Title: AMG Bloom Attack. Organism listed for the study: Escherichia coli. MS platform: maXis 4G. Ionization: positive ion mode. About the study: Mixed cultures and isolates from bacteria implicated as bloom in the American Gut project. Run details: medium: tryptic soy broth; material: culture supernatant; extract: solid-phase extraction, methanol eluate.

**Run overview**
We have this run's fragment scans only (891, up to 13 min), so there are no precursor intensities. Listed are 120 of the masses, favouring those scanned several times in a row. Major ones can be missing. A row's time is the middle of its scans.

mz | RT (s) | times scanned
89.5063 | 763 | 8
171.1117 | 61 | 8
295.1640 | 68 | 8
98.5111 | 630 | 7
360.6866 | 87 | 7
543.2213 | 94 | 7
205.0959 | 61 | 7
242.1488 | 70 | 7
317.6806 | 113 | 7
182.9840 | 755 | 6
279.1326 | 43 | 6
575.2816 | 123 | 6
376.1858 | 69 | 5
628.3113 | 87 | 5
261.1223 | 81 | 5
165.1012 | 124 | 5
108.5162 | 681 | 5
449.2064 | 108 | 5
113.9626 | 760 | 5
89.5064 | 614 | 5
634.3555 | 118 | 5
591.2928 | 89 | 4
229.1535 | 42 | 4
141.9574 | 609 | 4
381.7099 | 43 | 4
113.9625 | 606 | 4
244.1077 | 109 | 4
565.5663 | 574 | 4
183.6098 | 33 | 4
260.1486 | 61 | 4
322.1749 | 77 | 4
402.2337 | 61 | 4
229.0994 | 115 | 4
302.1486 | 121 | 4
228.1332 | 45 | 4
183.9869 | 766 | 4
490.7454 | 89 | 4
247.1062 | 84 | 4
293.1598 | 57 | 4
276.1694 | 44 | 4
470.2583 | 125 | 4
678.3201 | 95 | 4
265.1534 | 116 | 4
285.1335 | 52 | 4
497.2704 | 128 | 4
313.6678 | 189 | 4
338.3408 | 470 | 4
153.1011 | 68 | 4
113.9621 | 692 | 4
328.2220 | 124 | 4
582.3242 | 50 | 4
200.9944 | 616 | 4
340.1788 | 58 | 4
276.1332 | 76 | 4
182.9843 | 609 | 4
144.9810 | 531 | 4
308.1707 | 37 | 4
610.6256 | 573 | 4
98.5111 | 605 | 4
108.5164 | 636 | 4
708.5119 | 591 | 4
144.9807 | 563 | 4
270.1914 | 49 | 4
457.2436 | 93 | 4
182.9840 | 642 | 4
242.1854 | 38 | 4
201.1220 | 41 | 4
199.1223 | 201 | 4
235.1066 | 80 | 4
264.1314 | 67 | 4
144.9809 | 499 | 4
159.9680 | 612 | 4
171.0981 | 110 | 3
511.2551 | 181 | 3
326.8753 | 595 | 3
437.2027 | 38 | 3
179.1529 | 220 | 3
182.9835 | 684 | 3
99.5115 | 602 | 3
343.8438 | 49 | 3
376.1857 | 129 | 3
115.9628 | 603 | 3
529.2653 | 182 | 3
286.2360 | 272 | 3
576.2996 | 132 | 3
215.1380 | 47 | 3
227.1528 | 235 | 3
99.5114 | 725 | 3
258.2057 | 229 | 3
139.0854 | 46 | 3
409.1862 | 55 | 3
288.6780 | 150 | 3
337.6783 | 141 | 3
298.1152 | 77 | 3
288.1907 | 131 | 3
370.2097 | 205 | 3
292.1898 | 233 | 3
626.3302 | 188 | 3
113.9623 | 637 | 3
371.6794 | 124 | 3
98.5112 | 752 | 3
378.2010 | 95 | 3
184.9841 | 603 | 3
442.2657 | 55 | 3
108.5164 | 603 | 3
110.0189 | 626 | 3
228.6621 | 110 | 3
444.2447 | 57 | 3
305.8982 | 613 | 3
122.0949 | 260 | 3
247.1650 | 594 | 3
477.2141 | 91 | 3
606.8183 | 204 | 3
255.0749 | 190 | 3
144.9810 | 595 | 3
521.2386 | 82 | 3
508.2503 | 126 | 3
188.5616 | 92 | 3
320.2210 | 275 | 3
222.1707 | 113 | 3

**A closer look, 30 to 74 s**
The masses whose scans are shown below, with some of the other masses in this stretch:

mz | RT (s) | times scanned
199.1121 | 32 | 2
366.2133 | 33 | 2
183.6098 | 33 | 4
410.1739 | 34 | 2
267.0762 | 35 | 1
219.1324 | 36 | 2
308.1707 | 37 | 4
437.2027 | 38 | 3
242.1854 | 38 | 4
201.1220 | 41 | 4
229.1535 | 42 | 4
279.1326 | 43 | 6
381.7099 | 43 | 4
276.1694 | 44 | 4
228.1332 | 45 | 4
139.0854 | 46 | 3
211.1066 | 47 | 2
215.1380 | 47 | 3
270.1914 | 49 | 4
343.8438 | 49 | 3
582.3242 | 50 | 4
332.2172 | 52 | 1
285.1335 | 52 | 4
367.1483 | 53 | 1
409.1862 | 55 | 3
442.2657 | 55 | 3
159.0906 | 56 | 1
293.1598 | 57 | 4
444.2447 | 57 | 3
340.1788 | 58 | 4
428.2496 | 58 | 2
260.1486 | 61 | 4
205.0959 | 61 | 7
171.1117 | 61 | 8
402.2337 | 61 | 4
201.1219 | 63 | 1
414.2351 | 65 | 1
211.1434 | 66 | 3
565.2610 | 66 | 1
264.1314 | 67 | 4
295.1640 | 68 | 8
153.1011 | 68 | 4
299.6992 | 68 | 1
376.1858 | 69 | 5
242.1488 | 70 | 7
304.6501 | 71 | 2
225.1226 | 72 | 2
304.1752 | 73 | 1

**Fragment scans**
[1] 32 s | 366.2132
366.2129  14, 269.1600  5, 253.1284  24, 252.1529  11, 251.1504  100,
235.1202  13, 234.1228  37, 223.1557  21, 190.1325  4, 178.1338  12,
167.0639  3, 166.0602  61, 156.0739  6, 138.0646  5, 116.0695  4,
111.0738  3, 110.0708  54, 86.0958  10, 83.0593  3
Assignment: Assigned product ions: 166.0602 C7H8N3O2+, 110.0708 C5H8N3+. [M+H]+ of C17H27N5O4; a weak lead is CC(C)CC(N)C(=O)NC(Cc1cnc[nH]1)C(=O)N1CCCC1C(=O)O or something close to it. Estimated probability 0.52.
Candidates for C17H27N5O4 [M+H]+, with the chance of each: CC(C)CC(N)C(=O)NC(Cc1cnc[nH]1)C(=O)N1CCCC1C(=O)O 0.39; CCC(C)C(N)C(=O)NC(Cc1cnc[nH]1)C(=O)N1CCCC1C(=O)O 0.17; none of these 0.44

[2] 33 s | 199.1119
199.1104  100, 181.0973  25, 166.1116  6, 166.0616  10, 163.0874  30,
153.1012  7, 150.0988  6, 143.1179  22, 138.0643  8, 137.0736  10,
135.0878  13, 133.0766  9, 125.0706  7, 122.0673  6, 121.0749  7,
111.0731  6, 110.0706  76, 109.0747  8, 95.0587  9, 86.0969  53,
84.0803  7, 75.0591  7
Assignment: Unassigned.

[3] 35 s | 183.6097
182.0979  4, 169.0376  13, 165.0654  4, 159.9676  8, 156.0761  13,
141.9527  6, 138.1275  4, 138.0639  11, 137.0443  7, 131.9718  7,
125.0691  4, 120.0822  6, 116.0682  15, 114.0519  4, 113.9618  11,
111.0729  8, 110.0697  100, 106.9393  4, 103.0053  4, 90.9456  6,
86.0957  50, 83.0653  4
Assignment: Not annotated.

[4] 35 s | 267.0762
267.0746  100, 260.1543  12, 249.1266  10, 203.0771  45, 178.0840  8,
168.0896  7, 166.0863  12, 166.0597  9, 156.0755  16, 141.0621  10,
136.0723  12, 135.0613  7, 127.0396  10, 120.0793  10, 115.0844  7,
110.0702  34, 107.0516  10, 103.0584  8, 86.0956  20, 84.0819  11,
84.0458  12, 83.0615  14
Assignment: Best ion formula, uncertain: C10H16N2NaO3S+. This ion alone may not settle the call. Estimated probability 0.71.

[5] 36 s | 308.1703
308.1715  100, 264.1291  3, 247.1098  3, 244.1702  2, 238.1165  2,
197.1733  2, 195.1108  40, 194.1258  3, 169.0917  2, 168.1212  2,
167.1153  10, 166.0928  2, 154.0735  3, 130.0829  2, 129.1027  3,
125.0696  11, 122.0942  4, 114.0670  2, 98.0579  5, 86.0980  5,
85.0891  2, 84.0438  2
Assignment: Fragment formulas: 195.1108 C10H15N2O2+, 194.1258 C10H16N3O+, 167.1153 C9H15N2O+, 129.1027 C6H13N2O+, 125.0696 C6H9N2O+, 122.0942 C8H12N+. C14H22N5O3+; most likely C14H21N5O3 as [M+H]+. No structure assigned. Estimated probability 0.77.

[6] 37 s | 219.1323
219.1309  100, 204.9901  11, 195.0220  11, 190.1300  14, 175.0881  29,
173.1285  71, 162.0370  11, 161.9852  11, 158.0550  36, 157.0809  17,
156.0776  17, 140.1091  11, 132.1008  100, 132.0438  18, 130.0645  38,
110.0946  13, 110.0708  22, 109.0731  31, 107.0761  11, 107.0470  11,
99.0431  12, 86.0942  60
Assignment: [M+H]+ of C9H18N2O4; a weak lead is Serylleucine, CC(C)CC(NC(=O)C(N)CO)C(=O)O or something close to it. Estimated probability 0.55.
Candidates for C9H18N2O4 [M+H]+, with the chance of each: Serylleucine, CC(C)CC(NC(=O)C(N)CO)C(=O)O 0.22; Ser-Ile, CCC(C)C(NC(=O)C(N)CO)C(=O)O 0.05; none of these 0.73

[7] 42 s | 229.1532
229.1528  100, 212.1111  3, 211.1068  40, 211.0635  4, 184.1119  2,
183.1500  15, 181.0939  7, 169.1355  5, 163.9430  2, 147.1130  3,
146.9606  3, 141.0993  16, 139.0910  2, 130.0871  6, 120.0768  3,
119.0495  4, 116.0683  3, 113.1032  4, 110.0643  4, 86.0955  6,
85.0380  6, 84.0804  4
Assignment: The ion is C11H21N2O3+. This scan alone may not settle the call.

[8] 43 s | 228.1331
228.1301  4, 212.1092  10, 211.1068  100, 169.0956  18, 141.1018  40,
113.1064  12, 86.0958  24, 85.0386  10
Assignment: Assigned ions: 211.1068 C10H15N2O3+, 169.0956 C8H13N2O2+, 141.1018 C7H13N2O+, 113.1064 C6H13N2+, 86.0958 C5H12N+, 85.0386 C3H5N2O+. C10H18N3O3+; most likely C10H17N3O3 as [M+H]+. No structure assigned. Estimated probability 0.88.
Candidates for C10H17N3O3 [M+H]+, with the chance of each: Cordycedipeptide A, CCC(C)C1NC(=O)C(CC(N)=O)NC1=O 0.39; CC(C)CC1NC(=O)C(CC(N)=O)NC1=O 0.20; none of these 0.41

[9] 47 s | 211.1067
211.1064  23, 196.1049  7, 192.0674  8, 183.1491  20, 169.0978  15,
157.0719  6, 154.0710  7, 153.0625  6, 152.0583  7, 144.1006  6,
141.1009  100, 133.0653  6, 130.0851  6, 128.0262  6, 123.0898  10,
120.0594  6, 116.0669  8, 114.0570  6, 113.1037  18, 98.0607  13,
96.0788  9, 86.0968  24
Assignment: Appears at about the same time as scan 8, and the two masses fit one molecule, C10H17N3O3, as [M+H]+ there and [M+H-NH3]+ here. So this ion is probably C10H15N2O3+.
Candidates for C10H14N2O3 [M+H]+, with the chance of each: 1-acetyl-3-(2-methylpropylidene)piperazine-2,5-dione, CC(=O)N1CC(=O)NC(=CC(C)C)C1=O 0.11; none of these 0.89

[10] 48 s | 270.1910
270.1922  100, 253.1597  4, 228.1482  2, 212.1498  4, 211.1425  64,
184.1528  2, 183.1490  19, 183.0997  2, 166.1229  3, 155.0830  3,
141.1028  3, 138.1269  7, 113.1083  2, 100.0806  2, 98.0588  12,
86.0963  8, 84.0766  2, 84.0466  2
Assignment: Peaks explained: 211.1425 C11H19N2O2+, 183.1490 C10H19N2O+. [M+H]+ of C12H23N5O2; a weak lead is cyclo(L-Leu-Arg), CC(C)CC1NC(=O)C(CCCNC(=N)N)NC1=O or something close to it. Estimated probability 0.52.
Candidates for C12H23N5O2 [M+H]+, with the chance of each: cyclo(L-Leu-Arg), CC(C)CC1NC(=O)C(CCCNC(=N)N)NC1=O 0.44; CCC(C)C1NC(=O)C(CCCNC(=N)N)NC1=O (in silico) 0.07; none of these 0.49

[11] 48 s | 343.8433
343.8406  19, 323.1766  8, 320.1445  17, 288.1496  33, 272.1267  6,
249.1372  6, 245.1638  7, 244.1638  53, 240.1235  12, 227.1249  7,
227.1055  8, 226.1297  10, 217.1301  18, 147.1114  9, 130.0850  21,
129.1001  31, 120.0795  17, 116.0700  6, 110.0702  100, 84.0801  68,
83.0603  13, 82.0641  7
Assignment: Small ions: 116.0700 C5H10NO2+, 84.0801 C5H10N+, 83.0603 C4H7N2+. Often a marker: 84.0801 (lysine or pipecolate immonium); isomers are possible.

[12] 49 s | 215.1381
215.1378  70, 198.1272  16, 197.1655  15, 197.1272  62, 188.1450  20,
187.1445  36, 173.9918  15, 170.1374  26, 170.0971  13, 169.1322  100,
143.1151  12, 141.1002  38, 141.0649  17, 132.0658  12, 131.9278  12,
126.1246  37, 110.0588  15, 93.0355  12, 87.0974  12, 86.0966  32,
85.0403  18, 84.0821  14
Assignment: Mass differences fit CH2O2 to 169.1322. Best ion formula, uncertain: C10H19N2O3+. Estimated probability 0.61.

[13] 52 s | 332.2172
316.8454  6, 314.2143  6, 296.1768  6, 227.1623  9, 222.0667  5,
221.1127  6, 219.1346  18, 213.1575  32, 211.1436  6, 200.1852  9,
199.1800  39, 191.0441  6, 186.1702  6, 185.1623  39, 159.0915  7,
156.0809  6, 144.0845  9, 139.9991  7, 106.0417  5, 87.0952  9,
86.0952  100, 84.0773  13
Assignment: C15H30N3O5+; most likely C15H29N3O5 as [M+H]+. No structure assigned. This scan alone may not settle the call. Estimated probability 0.92.

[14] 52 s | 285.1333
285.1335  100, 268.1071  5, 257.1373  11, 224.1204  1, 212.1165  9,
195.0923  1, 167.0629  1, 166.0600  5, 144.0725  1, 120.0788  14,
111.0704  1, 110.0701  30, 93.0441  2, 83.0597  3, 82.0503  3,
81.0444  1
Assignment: Mass differences fit CO to 257.1373. Peaks explained: 268.1071 C15H14N3O2+, 257.1373 C14H17N4O+, 212.1165 C13H14N3+, 166.0600 C7H8N3O2+, 120.0788 C8H10N+, 110.0701 C5H8N3+. Best ion formula, uncertain: C15H17N4O2+. Estimated probability 0.68.
Candidates for C15H16N4O2 [M+H]+, with the chance of each: CYCLO(-HIS-PHE), O=C1NC(Cc2cnc[nH]2)C(=O)NC1Cc1ccccc1 0.10; none of these 0.90

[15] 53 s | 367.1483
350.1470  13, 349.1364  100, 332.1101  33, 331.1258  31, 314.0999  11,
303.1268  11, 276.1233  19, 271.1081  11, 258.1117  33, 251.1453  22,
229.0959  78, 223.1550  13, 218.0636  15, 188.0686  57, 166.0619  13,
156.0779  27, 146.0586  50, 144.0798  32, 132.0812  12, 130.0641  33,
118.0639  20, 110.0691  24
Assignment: Mass differences fit H2O to 349.1364, H2O + NH3 to 332.1101, 2 H2O to 331.1258, CH2O2 + H2O to 303.1268. [M+H]+ of C17H22N2O7; a weak lead is 1-beta-D-Glucopyranosyl-L-tryptophan, NC(Cc1cn(C2OC(CO)C(O)C(O)C2O)c2ccccc12)C(=O)O or something close to it. Estimated probability 0.66.
Candidates for C17H22N2O7 [M+H]+, with the chance of each: 1-beta-D-Glucopyranosyl-L-tryptophan, NC(Cc1cn(C2OC(CO)C(O)C(O)C2O)c2ccccc12)C(=O)O 0.16; Tryptophan 2-C-mannoside, NC(Cc1c(C2OC(CO)C(O)C(O)C2O)[nH]c2ccccc12)C(=O)O 0.04; none of these 0.80

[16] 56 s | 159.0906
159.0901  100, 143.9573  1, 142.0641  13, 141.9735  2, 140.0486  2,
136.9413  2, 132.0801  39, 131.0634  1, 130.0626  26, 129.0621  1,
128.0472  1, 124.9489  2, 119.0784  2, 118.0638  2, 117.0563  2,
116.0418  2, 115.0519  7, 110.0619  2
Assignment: C10H11N2+; most likely C10H10N2 as [M+H]+. No structure assigned. Estimated probability 0.79.
Candidates for C10H10N2 [M+H]+, with the chance of each: 1,2,3,4-tetrahydropyrrolo[2,3-b]indole, c1ccc2c3c([nH]c2c1)NCC3 0.15; none of these 0.85

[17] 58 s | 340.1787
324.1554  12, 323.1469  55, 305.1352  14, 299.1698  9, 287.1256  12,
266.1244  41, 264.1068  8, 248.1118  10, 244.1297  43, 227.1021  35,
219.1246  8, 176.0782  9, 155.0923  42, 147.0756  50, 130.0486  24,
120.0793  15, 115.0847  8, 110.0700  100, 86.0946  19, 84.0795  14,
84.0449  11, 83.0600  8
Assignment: Mass differences fit NH3 to 323.1469. [M+H]+ of C18H21N5O2; a weak lead is Alogliptin, Cn1c(=O)cc(N2CCCC(N)C2)n(Cc2ccccc2C#N)c1=O or something close to it. This scan alone may not settle the call. Estimated probability 0.66.
Candidates for C18H21N5O2 [M+H]+, with the chance of each: Alogliptin, Cn1c(=O)cc(N2CCCC(N)C2)n(Cc2ccccc2C#N)c1=O 0.39; none of these 0.61

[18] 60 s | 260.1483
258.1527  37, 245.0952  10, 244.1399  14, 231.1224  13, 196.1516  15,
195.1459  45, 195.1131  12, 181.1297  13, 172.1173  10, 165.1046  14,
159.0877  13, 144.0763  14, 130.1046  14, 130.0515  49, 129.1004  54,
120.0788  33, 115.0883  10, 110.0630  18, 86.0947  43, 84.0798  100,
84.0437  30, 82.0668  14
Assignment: Small ions: 86.0947 C5H12N+, 84.0798 C5H10N+. Often a marker: 86.0947 (leucine or isoleucine immonium), 84.0798 (lysine or pipecolate immonium); isomers are possible.

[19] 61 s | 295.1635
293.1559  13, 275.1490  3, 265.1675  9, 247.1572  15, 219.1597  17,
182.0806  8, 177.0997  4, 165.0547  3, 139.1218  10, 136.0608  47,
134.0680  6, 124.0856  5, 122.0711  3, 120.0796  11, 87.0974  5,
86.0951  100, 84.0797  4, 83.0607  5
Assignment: [M+H]+ of C15H22N2O4; probably H-Leu-Tyr-OH, CC(C)CC(N)C(=O)NC(Cc1ccc(O)cc1)C(=O)O or a near isomer. Estimated probability 0.74.
Candidates for C15H22N2O4 [M+H]+, with the chance of each: H-Leu-Tyr-OH, CC(C)CC(N)C(=O)NC(Cc1ccc(O)cc1)C(=O)O 0.24; Ile-Tyr, CCC(C)C(N)C(=O)NC(Cc1ccc(O)cc1)C(=O)O 0.13; none of these 0.63

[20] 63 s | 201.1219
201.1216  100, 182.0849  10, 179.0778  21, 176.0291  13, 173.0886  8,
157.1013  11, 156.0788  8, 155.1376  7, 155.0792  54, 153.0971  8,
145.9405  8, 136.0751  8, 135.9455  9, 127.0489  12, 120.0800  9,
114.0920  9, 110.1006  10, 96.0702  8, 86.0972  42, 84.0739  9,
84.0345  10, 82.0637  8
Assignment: Mass differences fit C2H4 to 173.0886, C2H6O to 155.0792. The ion is C9H17N2O3+. This scan alone may not settle the call.

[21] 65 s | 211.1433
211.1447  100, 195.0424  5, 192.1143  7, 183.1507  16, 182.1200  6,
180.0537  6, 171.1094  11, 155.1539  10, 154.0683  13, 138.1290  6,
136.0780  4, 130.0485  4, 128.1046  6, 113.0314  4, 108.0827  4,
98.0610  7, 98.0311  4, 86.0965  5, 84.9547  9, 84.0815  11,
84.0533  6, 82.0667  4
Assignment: Small ions: 155.1539 C9H19N2+, 86.0965 C5H12N+, 84.0815 C5H10N+. Often a marker: 86.0965 (leucine or isoleucine immonium), 84.0815 (lysine or pipecolate immonium); isomers are possible.

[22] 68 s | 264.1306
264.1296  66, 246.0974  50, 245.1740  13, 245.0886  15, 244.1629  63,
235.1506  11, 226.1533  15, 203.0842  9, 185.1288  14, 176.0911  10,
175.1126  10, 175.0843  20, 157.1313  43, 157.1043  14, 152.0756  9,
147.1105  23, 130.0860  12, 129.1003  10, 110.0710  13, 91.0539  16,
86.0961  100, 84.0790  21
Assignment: C11H19N3NaO3+; most likely C11H19N3O3 as [M+Na]+. No structure assigned. Estimated probability 0.87. Likely class: Carboxylic acids and derivatives. This ion alone may not settle the call.

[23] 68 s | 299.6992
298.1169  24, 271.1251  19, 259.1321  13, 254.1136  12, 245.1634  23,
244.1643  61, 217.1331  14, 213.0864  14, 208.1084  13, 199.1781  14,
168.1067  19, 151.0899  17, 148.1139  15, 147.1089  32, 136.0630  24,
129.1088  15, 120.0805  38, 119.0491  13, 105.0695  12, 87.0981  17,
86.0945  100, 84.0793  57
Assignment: Small ions: 86.0945 C5H12N+, 84.0793 C5H10N+. Often a marker: 86.0945 (leucine or isoleucine immonium), 84.0793 (lysine or pipecolate immonium); isomers are possible.

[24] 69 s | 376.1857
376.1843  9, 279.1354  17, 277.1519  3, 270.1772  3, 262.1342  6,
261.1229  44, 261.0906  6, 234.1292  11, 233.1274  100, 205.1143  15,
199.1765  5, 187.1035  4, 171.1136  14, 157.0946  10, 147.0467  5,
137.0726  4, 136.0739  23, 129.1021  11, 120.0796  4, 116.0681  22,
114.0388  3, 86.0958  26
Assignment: Peaks explained: 233.1274 C13H17N2O2+, 86.0958 C5H12N+. [M+H]+ of C19H25N3O5; a weak lead is Pro-Tyr-Pro, O=C(NC(Cc1ccc(O)cc1)C(=O)N1CCCC1C(=O)O)C1CCCN1 or something close to it. Estimated probability 0.51.
Candidates for C19H25N3O5 [M+H]+, with the chance of each: Pro-Tyr-Pro, O=C(NC(Cc1ccc(O)cc1)C(=O)N1CCCC1C(=O)O)C1CCCN1 0.17; none of these 0.83

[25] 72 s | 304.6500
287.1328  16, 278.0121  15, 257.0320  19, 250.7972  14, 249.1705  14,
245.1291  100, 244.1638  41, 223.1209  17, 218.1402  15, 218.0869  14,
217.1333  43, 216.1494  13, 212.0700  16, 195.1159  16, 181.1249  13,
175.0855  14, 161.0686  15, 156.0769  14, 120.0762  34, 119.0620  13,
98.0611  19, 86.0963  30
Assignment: Small ions: 86.0963 C5H12N+. Often a marker: 86.0963 (leucine or isoleucine immonium); isomers are possible.

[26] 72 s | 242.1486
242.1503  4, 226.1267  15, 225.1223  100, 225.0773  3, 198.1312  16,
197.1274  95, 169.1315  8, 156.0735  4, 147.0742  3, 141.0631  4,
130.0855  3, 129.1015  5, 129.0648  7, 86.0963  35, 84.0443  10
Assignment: Elutes with scan 22, and together they fit one molecule, C11H19N3O3, as [M+Na]+ there and [M+H]+ here. [M+H]+ of C11H19N3O3; a weak lead is CC(C)CC1NC(=O)C(CCC(N)=O)NC1=O or something close to it. Estimated probability 0.61.

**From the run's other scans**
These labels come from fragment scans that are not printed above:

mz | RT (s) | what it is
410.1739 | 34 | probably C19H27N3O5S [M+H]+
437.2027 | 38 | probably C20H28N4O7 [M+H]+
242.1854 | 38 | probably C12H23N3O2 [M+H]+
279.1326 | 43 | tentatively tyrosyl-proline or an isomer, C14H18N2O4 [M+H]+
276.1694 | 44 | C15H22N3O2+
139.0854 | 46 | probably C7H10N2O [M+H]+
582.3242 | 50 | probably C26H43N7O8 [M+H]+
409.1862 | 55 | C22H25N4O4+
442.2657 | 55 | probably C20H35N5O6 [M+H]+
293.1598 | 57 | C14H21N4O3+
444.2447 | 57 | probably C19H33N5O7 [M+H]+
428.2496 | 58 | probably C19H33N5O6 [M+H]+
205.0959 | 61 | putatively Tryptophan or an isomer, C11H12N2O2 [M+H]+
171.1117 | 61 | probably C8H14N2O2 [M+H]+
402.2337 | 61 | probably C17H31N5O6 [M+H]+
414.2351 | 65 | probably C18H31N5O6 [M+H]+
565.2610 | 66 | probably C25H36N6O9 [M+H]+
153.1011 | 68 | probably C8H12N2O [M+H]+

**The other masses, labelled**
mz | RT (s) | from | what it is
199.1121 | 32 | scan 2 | unknown
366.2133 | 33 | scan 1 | tentatively CC(C)CC(N)C(=O)NC(Cc1cnc[nH]1)C(=O)N1CCCC1C(=O)O or an isomer, C17H27N5O4 [M+H]+
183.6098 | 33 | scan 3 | unknown
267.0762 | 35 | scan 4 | tentatively C10H16N2NaO3S+
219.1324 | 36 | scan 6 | tentatively Serylleucine or an isomer, C9H18N2O4 [M+H]+
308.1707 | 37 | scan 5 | probably C14H21N5O3 [M+H]+
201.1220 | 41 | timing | probably [M+H-H2O]+ of the molecule that gives 219.1324 (tentatively Serylleucine or an isomer)
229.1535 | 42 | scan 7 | probably C11H21N2O3+
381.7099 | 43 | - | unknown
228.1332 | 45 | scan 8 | probably C10H17N3O3 [M+H]+
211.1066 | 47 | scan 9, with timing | probably [M+H-NH3]+ of the molecule that gives 228.1332 (C10H17N3O3)
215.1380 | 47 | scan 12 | tentatively C10H19N2O3+
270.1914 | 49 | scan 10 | tentatively cyclo(L-Leu-Arg) or an isomer, C12H23N5O2 [M+H]+
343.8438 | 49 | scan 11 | unknown
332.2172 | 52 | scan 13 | probably C15H29N3O5 [M+H]+
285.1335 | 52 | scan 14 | tentatively C15H17N4O2+
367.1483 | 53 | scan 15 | tentatively 1-beta-D-Glucopyranosyl-L-tryptophan or an isomer, C17H22N2O7 [M+H]+
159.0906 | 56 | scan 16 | probably C10H10N2 [M+H]+
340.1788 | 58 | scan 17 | tentatively Alogliptin or an isomer, C18H21N5O2 [M+H]+
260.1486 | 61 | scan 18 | unknown
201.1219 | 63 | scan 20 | probably C9H17N2O3+
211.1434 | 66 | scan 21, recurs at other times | unknown (perhaps background, or a peak's tail)
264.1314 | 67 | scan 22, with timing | probably [M+Na]+ of the molecule that gives 242.1488 (tentatively CC(C)CC1NC(=O)C(CCC(N)=O)NC1=O or an isomer)
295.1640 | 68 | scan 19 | likely H-Leu-Tyr-OH or an isomer, C15H22N2O4 [M+H]+
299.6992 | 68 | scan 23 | unknown
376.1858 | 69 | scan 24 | tentatively Pro-Tyr-Pro or an isomer, C19H25N3O5 [M+H]+
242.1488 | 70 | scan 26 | tentatively CC(C)CC1NC(=O)C(CCC(N)=O)NC1=O or an isomer, C11H19N3O3 [M+H]+
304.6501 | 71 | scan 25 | unknown
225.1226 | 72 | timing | probably [M+H-NH3]+ of the molecule that gives 242.1488 (tentatively CC(C)CC1NC(=O)C(CCC(N)=O)NC1=O or an isomer)
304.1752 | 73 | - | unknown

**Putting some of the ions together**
- At 36 s, 2 masses probably come from one molecule, tentatively Serylleucine or an isomer (C9H18N2O4): 219.1324 [M+H]+ and 201.1220 [M+H-H2O]+.
- At 45 s, 2 masses probably come from one molecule, C10H17N3O3: 228.1332 [M+H]+ and 211.1066 [M+H-NH3]+.
- At 70 s, 3 masses probably come from one molecule, tentatively CC(C)CC1NC(=O)C(CCC(N)=O)NC1=O or an isomer (C11H19N3O3): 242.1488 [M+H]+, 264.1314 [M+Na]+ and 225.1226 [M+H-NH3]+.